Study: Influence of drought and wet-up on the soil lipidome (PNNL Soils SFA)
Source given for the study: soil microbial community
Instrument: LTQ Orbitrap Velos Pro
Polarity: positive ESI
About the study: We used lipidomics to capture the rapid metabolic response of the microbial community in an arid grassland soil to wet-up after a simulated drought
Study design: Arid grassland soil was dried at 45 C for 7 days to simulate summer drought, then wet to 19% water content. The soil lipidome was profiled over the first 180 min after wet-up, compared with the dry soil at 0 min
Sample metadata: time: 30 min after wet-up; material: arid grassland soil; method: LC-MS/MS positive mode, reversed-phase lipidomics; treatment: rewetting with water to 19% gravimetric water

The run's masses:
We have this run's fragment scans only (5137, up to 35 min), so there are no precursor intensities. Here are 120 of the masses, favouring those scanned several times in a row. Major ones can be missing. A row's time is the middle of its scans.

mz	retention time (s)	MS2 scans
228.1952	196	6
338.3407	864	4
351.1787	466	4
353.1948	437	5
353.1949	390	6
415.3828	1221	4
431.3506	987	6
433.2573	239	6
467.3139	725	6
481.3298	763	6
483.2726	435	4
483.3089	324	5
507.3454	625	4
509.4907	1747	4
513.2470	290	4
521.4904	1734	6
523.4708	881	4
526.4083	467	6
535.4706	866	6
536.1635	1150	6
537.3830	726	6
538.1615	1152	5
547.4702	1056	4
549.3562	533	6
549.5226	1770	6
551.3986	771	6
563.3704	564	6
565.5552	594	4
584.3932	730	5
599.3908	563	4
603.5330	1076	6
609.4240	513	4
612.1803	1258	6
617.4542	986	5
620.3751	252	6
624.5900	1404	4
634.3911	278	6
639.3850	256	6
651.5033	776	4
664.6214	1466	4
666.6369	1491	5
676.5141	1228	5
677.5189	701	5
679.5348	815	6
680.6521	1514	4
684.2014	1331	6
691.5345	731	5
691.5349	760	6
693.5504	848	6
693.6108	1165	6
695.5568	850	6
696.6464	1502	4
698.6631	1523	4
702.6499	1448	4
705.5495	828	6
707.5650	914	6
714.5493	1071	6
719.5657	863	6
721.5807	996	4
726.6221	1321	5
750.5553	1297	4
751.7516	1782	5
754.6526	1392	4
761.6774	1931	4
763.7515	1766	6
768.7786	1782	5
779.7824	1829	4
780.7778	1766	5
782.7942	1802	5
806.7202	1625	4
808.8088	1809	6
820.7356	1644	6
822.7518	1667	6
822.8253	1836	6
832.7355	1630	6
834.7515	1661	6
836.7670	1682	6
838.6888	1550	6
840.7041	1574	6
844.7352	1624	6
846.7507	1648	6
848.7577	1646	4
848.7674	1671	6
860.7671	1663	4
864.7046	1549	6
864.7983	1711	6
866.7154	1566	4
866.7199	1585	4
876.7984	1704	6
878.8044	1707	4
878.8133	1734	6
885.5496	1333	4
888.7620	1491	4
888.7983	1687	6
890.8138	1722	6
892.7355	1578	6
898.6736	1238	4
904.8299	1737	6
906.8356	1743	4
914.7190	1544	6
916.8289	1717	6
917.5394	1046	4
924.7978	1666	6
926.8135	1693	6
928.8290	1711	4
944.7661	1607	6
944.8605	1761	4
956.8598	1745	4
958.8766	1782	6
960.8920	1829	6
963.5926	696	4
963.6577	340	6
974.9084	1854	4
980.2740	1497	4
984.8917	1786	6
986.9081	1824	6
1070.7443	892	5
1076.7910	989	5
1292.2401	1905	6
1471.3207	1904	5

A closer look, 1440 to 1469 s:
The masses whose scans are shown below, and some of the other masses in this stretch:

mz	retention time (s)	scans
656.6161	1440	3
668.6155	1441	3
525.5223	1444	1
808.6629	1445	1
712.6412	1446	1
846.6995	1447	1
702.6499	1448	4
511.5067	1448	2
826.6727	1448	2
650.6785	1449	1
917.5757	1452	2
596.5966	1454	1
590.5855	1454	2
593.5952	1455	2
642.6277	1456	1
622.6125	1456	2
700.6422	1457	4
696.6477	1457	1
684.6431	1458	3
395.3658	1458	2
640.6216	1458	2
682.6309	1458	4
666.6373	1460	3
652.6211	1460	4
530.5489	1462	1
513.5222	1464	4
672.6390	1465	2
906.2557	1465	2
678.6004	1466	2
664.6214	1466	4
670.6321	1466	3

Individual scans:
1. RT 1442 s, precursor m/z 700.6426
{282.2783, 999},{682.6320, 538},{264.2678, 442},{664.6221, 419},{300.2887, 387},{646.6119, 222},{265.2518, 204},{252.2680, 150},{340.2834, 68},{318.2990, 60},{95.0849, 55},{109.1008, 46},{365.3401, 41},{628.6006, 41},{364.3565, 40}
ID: Ion C42H86NO6+, likely [M+H]+ of C42H85NO6; structure open. (p = 0.99). Class: Sphingolipids.
Annotated peaks:
m/z 95.0849 C7H11+
m/z 109.1008 C8H13+
m/z 252.2680 C17H34N+
m/z 264.2678 C18H34N+
m/z 265.2518 C18H33O+
m/z 282.2783 C18H36NO+
m/z 300.2887 C18H38NO2+
m/z 318.2990 C18H40NO3+
m/z 340.2834 C20H38NO3+
m/z 364.3565 C24H46NO+
m/z 365.3401 C24H45O2+
m/z 628.6006 C42H78NO2+
m/z 646.6119 C42H80NO3+ loss of 3 H2O
m/z 664.6221 C42H82NO4+ loss of 2 H2O
m/z 682.6320 C42H84NO5+ loss of H2O

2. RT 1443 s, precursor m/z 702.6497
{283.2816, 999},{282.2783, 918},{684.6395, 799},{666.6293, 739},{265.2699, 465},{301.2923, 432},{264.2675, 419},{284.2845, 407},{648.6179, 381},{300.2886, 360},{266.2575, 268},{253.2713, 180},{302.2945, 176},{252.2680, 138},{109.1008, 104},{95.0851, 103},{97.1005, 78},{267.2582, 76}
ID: Ion formula probably C42H86NO6+. The selected precursor is its M+2 isotope peak.

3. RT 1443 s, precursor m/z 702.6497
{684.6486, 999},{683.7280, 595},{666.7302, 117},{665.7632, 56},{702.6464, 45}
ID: Ion formula probably C42H86NO6+. The selected precursor is its M+2 isotope peak.

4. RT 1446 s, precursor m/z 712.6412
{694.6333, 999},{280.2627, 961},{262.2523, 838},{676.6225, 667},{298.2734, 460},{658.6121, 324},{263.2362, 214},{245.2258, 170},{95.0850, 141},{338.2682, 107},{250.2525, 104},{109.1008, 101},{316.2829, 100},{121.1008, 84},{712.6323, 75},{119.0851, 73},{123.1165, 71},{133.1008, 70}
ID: Tentatively the lipid Cer 43:1;O5 (C43H85NO6, [M+H]+). (p = 0.79).
Annotated peaks:
m/z 95.0850 C7H11+
m/z 109.1008 C8H13+
m/z 119.0851 C9H11+
m/z 121.1008 C9H13+
m/z 123.1165 C9H15+
m/z 133.1008 C10H13+
m/z 245.2258 C18H29+
m/z 250.2525 C17H32N+
m/z 262.2523 C18H32N+
m/z 263.2362 C18H31O+
m/z 280.2627 C18H34NO+
m/z 298.2734 C18H36NO2+
m/z 316.2829 C18H38NO3+
m/z 338.2682 C20H36NO3+
m/z 658.6121 C43H80NO3+ loss of 3 H2O
m/z 676.6225 C43H82NO4+ loss of 2 H2O
m/z 694.6333 C43H84NO5+ loss of H2O

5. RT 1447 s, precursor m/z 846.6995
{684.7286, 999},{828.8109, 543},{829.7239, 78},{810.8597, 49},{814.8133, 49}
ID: Ion formula probably C48H96NO10+. A better scan would help confirm this.

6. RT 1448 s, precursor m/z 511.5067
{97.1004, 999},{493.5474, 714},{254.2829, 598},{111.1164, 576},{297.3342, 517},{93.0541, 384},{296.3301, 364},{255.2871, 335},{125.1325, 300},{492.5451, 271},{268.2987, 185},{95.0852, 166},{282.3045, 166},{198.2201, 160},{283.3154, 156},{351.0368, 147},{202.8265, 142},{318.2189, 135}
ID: Tentatively the lipid MG O-30:1 (C33H66O3, [M+H]+).

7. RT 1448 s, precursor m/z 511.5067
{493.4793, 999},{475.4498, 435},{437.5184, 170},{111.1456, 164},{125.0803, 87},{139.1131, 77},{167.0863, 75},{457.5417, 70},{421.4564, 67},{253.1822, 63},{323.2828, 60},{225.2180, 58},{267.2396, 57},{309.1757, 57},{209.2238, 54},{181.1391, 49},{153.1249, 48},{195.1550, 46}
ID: Ion formula C33H67O3+; adduct and structure open. A better scan would help confirm this.

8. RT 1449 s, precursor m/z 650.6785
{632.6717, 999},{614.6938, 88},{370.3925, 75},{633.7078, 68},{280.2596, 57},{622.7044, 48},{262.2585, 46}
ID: Ion formula probably C43H88NO2+. A better scan would help confirm this.

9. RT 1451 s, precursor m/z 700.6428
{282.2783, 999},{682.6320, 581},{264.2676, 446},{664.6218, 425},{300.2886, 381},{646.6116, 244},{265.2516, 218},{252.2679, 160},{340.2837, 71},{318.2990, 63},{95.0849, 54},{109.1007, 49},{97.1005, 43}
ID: Ion C42H86NO6+, likely [M+H]+ of C42H85NO6; structure open. (p = 0.99). Class: Sphingolipids.
Annotated peaks:
m/z 95.0849 C7H11+
m/z 97.1005 C7H13+
m/z 109.1007 C8H13+
m/z 252.2679 C17H34N+
m/z 264.2676 C18H34N+
m/z 265.2516 C18H33O+
m/z 282.2783 C18H36NO+
m/z 300.2886 C18H38NO2+
m/z 318.2990 C18H40NO3+
m/z 340.2837 C20H38NO3+
m/z 646.6116 C42H80NO3+ loss of 3 H2O
m/z 664.6218 C42H82NO4+ loss of 2 H2O
m/z 682.6320 C42H84NO5+ loss of H2O

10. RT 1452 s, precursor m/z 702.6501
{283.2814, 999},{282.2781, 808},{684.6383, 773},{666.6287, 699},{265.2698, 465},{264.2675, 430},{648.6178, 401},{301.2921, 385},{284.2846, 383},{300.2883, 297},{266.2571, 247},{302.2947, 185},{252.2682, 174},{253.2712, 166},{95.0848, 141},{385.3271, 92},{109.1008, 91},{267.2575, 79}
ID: Ion formula probably C42H86NO6+. The selected precursor is its M+2 isotope peak.

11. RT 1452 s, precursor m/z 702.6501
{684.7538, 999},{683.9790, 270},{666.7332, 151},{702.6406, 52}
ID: Ion formula probably C42H86NO6+. The selected precursor is its M+2 isotope peak.

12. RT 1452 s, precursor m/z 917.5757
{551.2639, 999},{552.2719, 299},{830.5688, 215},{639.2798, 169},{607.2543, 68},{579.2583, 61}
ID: Ion formula probably C56H77N4O7+. (p = 0.68).
Annotated peaks:
m/z 551.2639 C33H35N4O4+
m/z 552.2719 C35H38NO5+
m/z 579.2583 C34H35N4O5+
m/z 607.2543 C35H35N4O6+
m/z 639.2798 C36H39N4O7+
Candidates for C56H76N4O7 [M+H]+, with the chance of each:
C=Cc1c(C)c2cc3nc(c4c5nc(cc6[nH]c(cc1[nH]2)c(C)c6CC)C(C)=C5C(=O)OC4(OC)C(=O)OC)C(CCC(=O)OCC=C(C)CCCC(C)CCCC(C)CCCC(C)C)C3C 0.17
C=Cc1c2[nH]c(c1C)C=C1N=C(C(=C(O)C(=O)OC)C3=NC(=CC4=NC(=C2)C(C)=C4CC)C(C)=C3C(=O)OC)C(CCC(=O)OCC=C(C)CCCC(C)CCCC(C)CCCC(C)C)C1C 0.06
none of these 0.77

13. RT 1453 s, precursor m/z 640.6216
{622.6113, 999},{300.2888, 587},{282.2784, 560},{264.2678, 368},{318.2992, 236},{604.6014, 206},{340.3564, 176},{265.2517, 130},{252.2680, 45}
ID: Probably Cer 40:0;O3, C40H81NO4, as [M+H]+. (p = 0.77).
Annotated peaks:
m/z 252.2680 C17H34N+
m/z 264.2678 C18H34N+
m/z 265.2517 C18H33O+
m/z 282.2784 C18H36NO+
m/z 300.2888 C18H38NO2+
m/z 318.2992 C18H40NO3+
m/z 340.3564 C22H46NO+
m/z 604.6014 C40H78NO2+ loss of 2 H2O
m/z 622.6113 C40H80NO3+ loss of H2O

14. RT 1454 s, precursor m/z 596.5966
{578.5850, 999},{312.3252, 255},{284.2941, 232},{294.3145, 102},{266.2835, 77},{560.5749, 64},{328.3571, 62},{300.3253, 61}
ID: Probably Cer 38:0;O2, C38H77NO3, as [M+H]+. (p = 0.76).
Annotated peaks:
m/z 266.2835 C18H36N+
m/z 284.2941 C18H38NO+
m/z 294.3145 C20H40N+
m/z 300.3253 C19H42NO+
m/z 312.3252 C20H42NO+
m/z 328.3571 C21H46NO+
m/z 560.5749 C38H74NO+ loss of 2 H2O
m/z 578.5850 C38H76NO2+ loss of H2O

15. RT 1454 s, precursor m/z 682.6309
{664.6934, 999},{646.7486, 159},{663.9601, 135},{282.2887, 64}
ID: Ion formula C42H84NO5+; adduct and structure open. A better scan would help confirm this. Some main peaks are unassigned, so the spectrum may be mixed.

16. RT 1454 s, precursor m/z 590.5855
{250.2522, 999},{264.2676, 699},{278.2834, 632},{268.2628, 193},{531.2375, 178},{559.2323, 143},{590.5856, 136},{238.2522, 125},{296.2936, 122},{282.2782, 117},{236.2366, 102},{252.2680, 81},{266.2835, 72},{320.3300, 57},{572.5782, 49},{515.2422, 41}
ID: Lipid: Cer 39:1;O2 (C39H77NO3, [M+H-H2O]+). Only the total of carbons and double bonds is known.
Annotated peaks:
m/z 236.2366 C16H30N+
m/z 238.2522 C16H32N+
m/z 250.2522 C17H32N+
m/z 252.2680 C17H34N+
m/z 264.2676 C18H34N+
m/z 266.2835 C18H36N+
m/z 268.2628 C17H34NO+
m/z 278.2834 C19H36N+
m/z 282.2782 C18H36NO+
m/z 296.2936 C19H38NO+
m/z 320.3300 C22H42N+
m/z 590.5856 C39H76NO2+ precursor

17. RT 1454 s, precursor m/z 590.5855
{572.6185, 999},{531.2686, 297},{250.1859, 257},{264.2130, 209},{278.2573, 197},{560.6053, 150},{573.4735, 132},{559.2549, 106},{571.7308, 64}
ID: Ion formula C39H76NO2+; adduct and structure open. A better scan would help confirm this. Some main peaks are unassigned, so the spectrum may be mixed.

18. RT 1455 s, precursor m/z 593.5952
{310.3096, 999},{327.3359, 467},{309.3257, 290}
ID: Likely CCCCCCCCCCCCCCCCCC(=O)NCCNC(=O)CCCCCCCCCCCCCCCCC or a close isomer (C38H76N2O2, [M+H]+). (p = 0.75). Class: Fatty Acyls.
Annotated peaks:
m/z 309.3257 C20H41N2+
m/z 310.3096 C20H40NO+
m/z 327.3359 C20H43N2O+

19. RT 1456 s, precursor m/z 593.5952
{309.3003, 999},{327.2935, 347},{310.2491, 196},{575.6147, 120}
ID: Ion formula C38H77N2O2+; adduct and structure open. A better scan would help confirm this. (p = 0.95).
Candidates for C38H76N2O2 [M+H]+, with the chance of each:
CCCCCCCCCCCCCCCCCC(=O)NCCNC(=O)CCCCCCCCCCCCCCCCC 0.38
none of these 0.62

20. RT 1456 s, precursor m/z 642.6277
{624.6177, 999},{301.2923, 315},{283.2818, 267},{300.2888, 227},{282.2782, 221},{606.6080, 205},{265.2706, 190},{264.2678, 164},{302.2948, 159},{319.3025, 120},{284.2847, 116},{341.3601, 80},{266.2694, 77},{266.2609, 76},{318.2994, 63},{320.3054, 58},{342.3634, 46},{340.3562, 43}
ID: Ion formula C40H82NO4+; adduct and structure open. The selected precursor is its M+2 isotope peak.

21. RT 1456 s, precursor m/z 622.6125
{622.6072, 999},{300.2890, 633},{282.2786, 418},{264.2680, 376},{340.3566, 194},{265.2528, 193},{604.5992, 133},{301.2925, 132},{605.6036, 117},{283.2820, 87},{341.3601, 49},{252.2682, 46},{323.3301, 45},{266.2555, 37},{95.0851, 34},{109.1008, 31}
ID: Appears at about the same time as scan 13, and the two masses fit one molecule, C40H81NO4, as [M+H]+ there and [M+H-H2O]+ here. From this scan alone: Lipid: Cer 18:1;O2/22:0 (C40H79NO3, [M+H]+).
Annotated peaks:
m/z 95.0851 C7H11+
m/z 109.1008 C8H13+
m/z 252.2682 C17H34N+
m/z 264.2680 C18H34N+
m/z 265.2528 C18H33O+
m/z 282.2786 C18H36NO+
m/z 300.2890 C18H38NO2+
m/z 323.3301 C22H43O+
m/z 340.3566 C22H46NO+
m/z 604.5992 C40H78NO2+ loss of H2O
m/z 622.6072 C40H80NO3+ precursor

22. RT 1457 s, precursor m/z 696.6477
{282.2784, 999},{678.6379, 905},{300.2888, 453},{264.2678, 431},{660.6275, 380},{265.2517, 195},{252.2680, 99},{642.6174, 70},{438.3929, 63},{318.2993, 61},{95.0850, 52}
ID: Ion C43H86NO5+, likely [M+H]+ of C43H85NO5; structure open. (p = 0.99). Class: Sphingolipids.
Annotated peaks:
m/z 95.0850 C7H11+
m/z 252.2680 C17H34N+
m/z 264.2678 C18H34N+
m/z 265.2517 C18H33O+
m/z 282.2784 C18H36NO+
m/z 300.2888 C18H38NO2+
m/z 318.2993 C18H40NO3+
m/z 438.3929 C27H52NO3+
m/z 642.6174 C43H80NO2+ loss of 3 H2O
m/z 660.6275 C43H82NO3+ loss of 2 H2O
m/z 678.6379 C43H84NO4+ loss of H2O

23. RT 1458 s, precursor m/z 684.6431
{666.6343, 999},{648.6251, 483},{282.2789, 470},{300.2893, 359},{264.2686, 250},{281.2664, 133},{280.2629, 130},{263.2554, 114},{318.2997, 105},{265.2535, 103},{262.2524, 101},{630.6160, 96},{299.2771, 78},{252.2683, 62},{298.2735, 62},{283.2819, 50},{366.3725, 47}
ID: Tentatively the lipid Cer 42:0;O4 (C42H85NO5, [M+H]+). A better scan would help confirm this. (p = 0.67).
Annotated peaks:
m/z 252.2683 C17H34N+
m/z 262.2524 C18H32N+
m/z 264.2686 C18H34N+
m/z 280.2629 C18H34NO+
m/z 282.2789 C18H36NO+
m/z 298.2735 C18H36NO2+
m/z 300.2893 C18H38NO2+
m/z 318.2997 C18H40NO3+
m/z 366.3725 C24H48NO+
m/z 630.6160 C42H80NO2+ loss of 3 H2O
m/z 648.6251 C42H82NO3+ loss of 2 H2O
m/z 666.6343 C42H84NO4+ loss of H2O

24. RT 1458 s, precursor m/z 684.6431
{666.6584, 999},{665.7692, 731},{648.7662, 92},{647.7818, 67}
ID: Reads as inorganic or metal-containing ion. (p = 0.65)

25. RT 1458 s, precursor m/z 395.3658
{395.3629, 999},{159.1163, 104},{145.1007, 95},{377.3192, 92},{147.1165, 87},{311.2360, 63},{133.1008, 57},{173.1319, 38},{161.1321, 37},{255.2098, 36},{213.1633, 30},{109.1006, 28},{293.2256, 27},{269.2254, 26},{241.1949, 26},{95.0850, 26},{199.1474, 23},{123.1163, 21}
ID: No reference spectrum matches. No formula scored well. By mass alone: 173.1319 C13H17+, 161.1321 C12H17+, 159.1163 C12H15+, 147.1165 C11H15+, 145.1007 C11H13+, 133.1008 C10H13+, 123.1163 C9H15+, 109.1006 C8H13+, 95.0850 C7H11+.

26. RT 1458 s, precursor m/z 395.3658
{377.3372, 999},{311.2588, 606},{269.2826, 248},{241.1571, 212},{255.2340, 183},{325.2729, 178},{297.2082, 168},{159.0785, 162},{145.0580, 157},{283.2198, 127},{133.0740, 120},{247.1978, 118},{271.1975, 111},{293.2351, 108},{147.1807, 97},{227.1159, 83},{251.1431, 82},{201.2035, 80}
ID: Ion formula probably C29H47+. A better scan would help confirm this. Some main peaks are unassigned, so the spectrum may be mixed.

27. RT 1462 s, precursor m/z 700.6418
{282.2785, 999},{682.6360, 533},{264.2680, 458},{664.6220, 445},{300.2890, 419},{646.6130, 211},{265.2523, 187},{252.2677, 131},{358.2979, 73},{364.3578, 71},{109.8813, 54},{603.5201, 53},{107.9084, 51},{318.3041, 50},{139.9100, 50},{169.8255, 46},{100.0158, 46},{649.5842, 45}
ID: Ion C42H86NO6+, likely [M+H]+ of C42H85NO6; structure open. (p = 0.97). Class: Sphingolipids.
Annotated peaks:
m/z 252.2677 C17H34N+
m/z 264.2680 C18H34N+
m/z 265.2523 C18H33O+
m/z 282.2785 C18H36NO+
m/z 300.2890 C18H38NO2+
m/z 364.3578 C24H46NO+
m/z 646.6130 C42H80NO3+ loss of 3 H2O
m/z 664.6220 C42H82NO4+ loss of 2 H2O

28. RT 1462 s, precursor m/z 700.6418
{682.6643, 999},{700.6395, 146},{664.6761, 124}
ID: Ion formula C42H86NO6+; adduct and structure open. A better scan would help confirm this. Some main peaks are unassigned, so the spectrum may be mixed.

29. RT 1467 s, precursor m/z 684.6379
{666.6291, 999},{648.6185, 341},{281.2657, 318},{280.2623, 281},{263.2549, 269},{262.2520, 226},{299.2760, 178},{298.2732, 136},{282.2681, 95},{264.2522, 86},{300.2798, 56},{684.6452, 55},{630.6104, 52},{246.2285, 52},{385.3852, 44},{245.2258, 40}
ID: Ion formula probably C42H84NO5+. The selected precursor is its M+2 isotope peak.

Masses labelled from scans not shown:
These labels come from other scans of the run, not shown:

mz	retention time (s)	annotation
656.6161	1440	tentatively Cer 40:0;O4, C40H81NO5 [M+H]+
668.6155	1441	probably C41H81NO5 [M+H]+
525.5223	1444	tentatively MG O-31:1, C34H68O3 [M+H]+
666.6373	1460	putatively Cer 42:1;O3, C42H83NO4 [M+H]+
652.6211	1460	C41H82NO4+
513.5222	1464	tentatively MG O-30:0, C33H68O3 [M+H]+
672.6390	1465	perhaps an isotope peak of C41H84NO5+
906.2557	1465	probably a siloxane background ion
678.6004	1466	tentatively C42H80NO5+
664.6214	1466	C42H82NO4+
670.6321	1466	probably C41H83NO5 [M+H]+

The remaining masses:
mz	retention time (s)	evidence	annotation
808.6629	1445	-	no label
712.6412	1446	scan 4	tentatively Cer 43:1;O5, C43H85NO6 [M+H]+
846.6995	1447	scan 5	tentatively C48H96NO10+
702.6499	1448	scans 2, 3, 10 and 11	perhaps an isotope peak of C42H86NO6+
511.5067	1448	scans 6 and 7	tentatively MG O-30:1, C33H66O3 [M+H]+
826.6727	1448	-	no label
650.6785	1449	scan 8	tentatively C43H88NO2+
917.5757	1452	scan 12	tentatively C56H77N4O7+
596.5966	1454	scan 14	likely Cer 38:0;O2, C38H77NO3 [M+H]+
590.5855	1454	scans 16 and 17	Cer 39:1;O2, C39H77NO3 [M+H-H2O]+
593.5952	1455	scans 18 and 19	likely CCCCCCCCCCCCCCCCCC(=O)NCCNC(=O)CCCCCCCCCCCCCCCCC or an isomer, C38H76N2O2 [M+H]+, usually a lab contaminant
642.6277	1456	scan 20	perhaps an isotope peak of C40H82NO4+
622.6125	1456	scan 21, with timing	Cer 18:1;O2/22:0, C40H79NO3 [M+H]+, though it may just be [M+H-H2O]+ of the molecule that gives 640.6216 (likely Cer 40:0;O3)
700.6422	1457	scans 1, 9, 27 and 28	probably C42H85NO6 [M+H]+
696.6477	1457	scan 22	probably C43H85NO5 [M+H]+
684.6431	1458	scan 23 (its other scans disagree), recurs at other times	tentatively Cer 42:0;O4, C42H85NO5 [M+H]+ (perhaps background, or a peak's tail)
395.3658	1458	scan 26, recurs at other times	tentatively C29H47+ (the spectrum may be mixed) (perhaps background, or a peak's tail)
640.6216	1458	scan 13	likely Cer 40:0;O3, C40H81NO4 [M+H]+
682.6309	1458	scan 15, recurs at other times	probably C42H84NO5+ (the spectrum may be mixed) (perhaps background, or a peak's tail)
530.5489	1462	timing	probably [M+NH4]+ of the molecule that gives 513.5222 (tentatively MG O-30:0)

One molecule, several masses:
- At 1464 s, 2 masses probably come from one molecule, tentatively MG O-30:0 (C33H68O3): 513.5222 [M+H]+ and 530.5489 [M+NH4]+.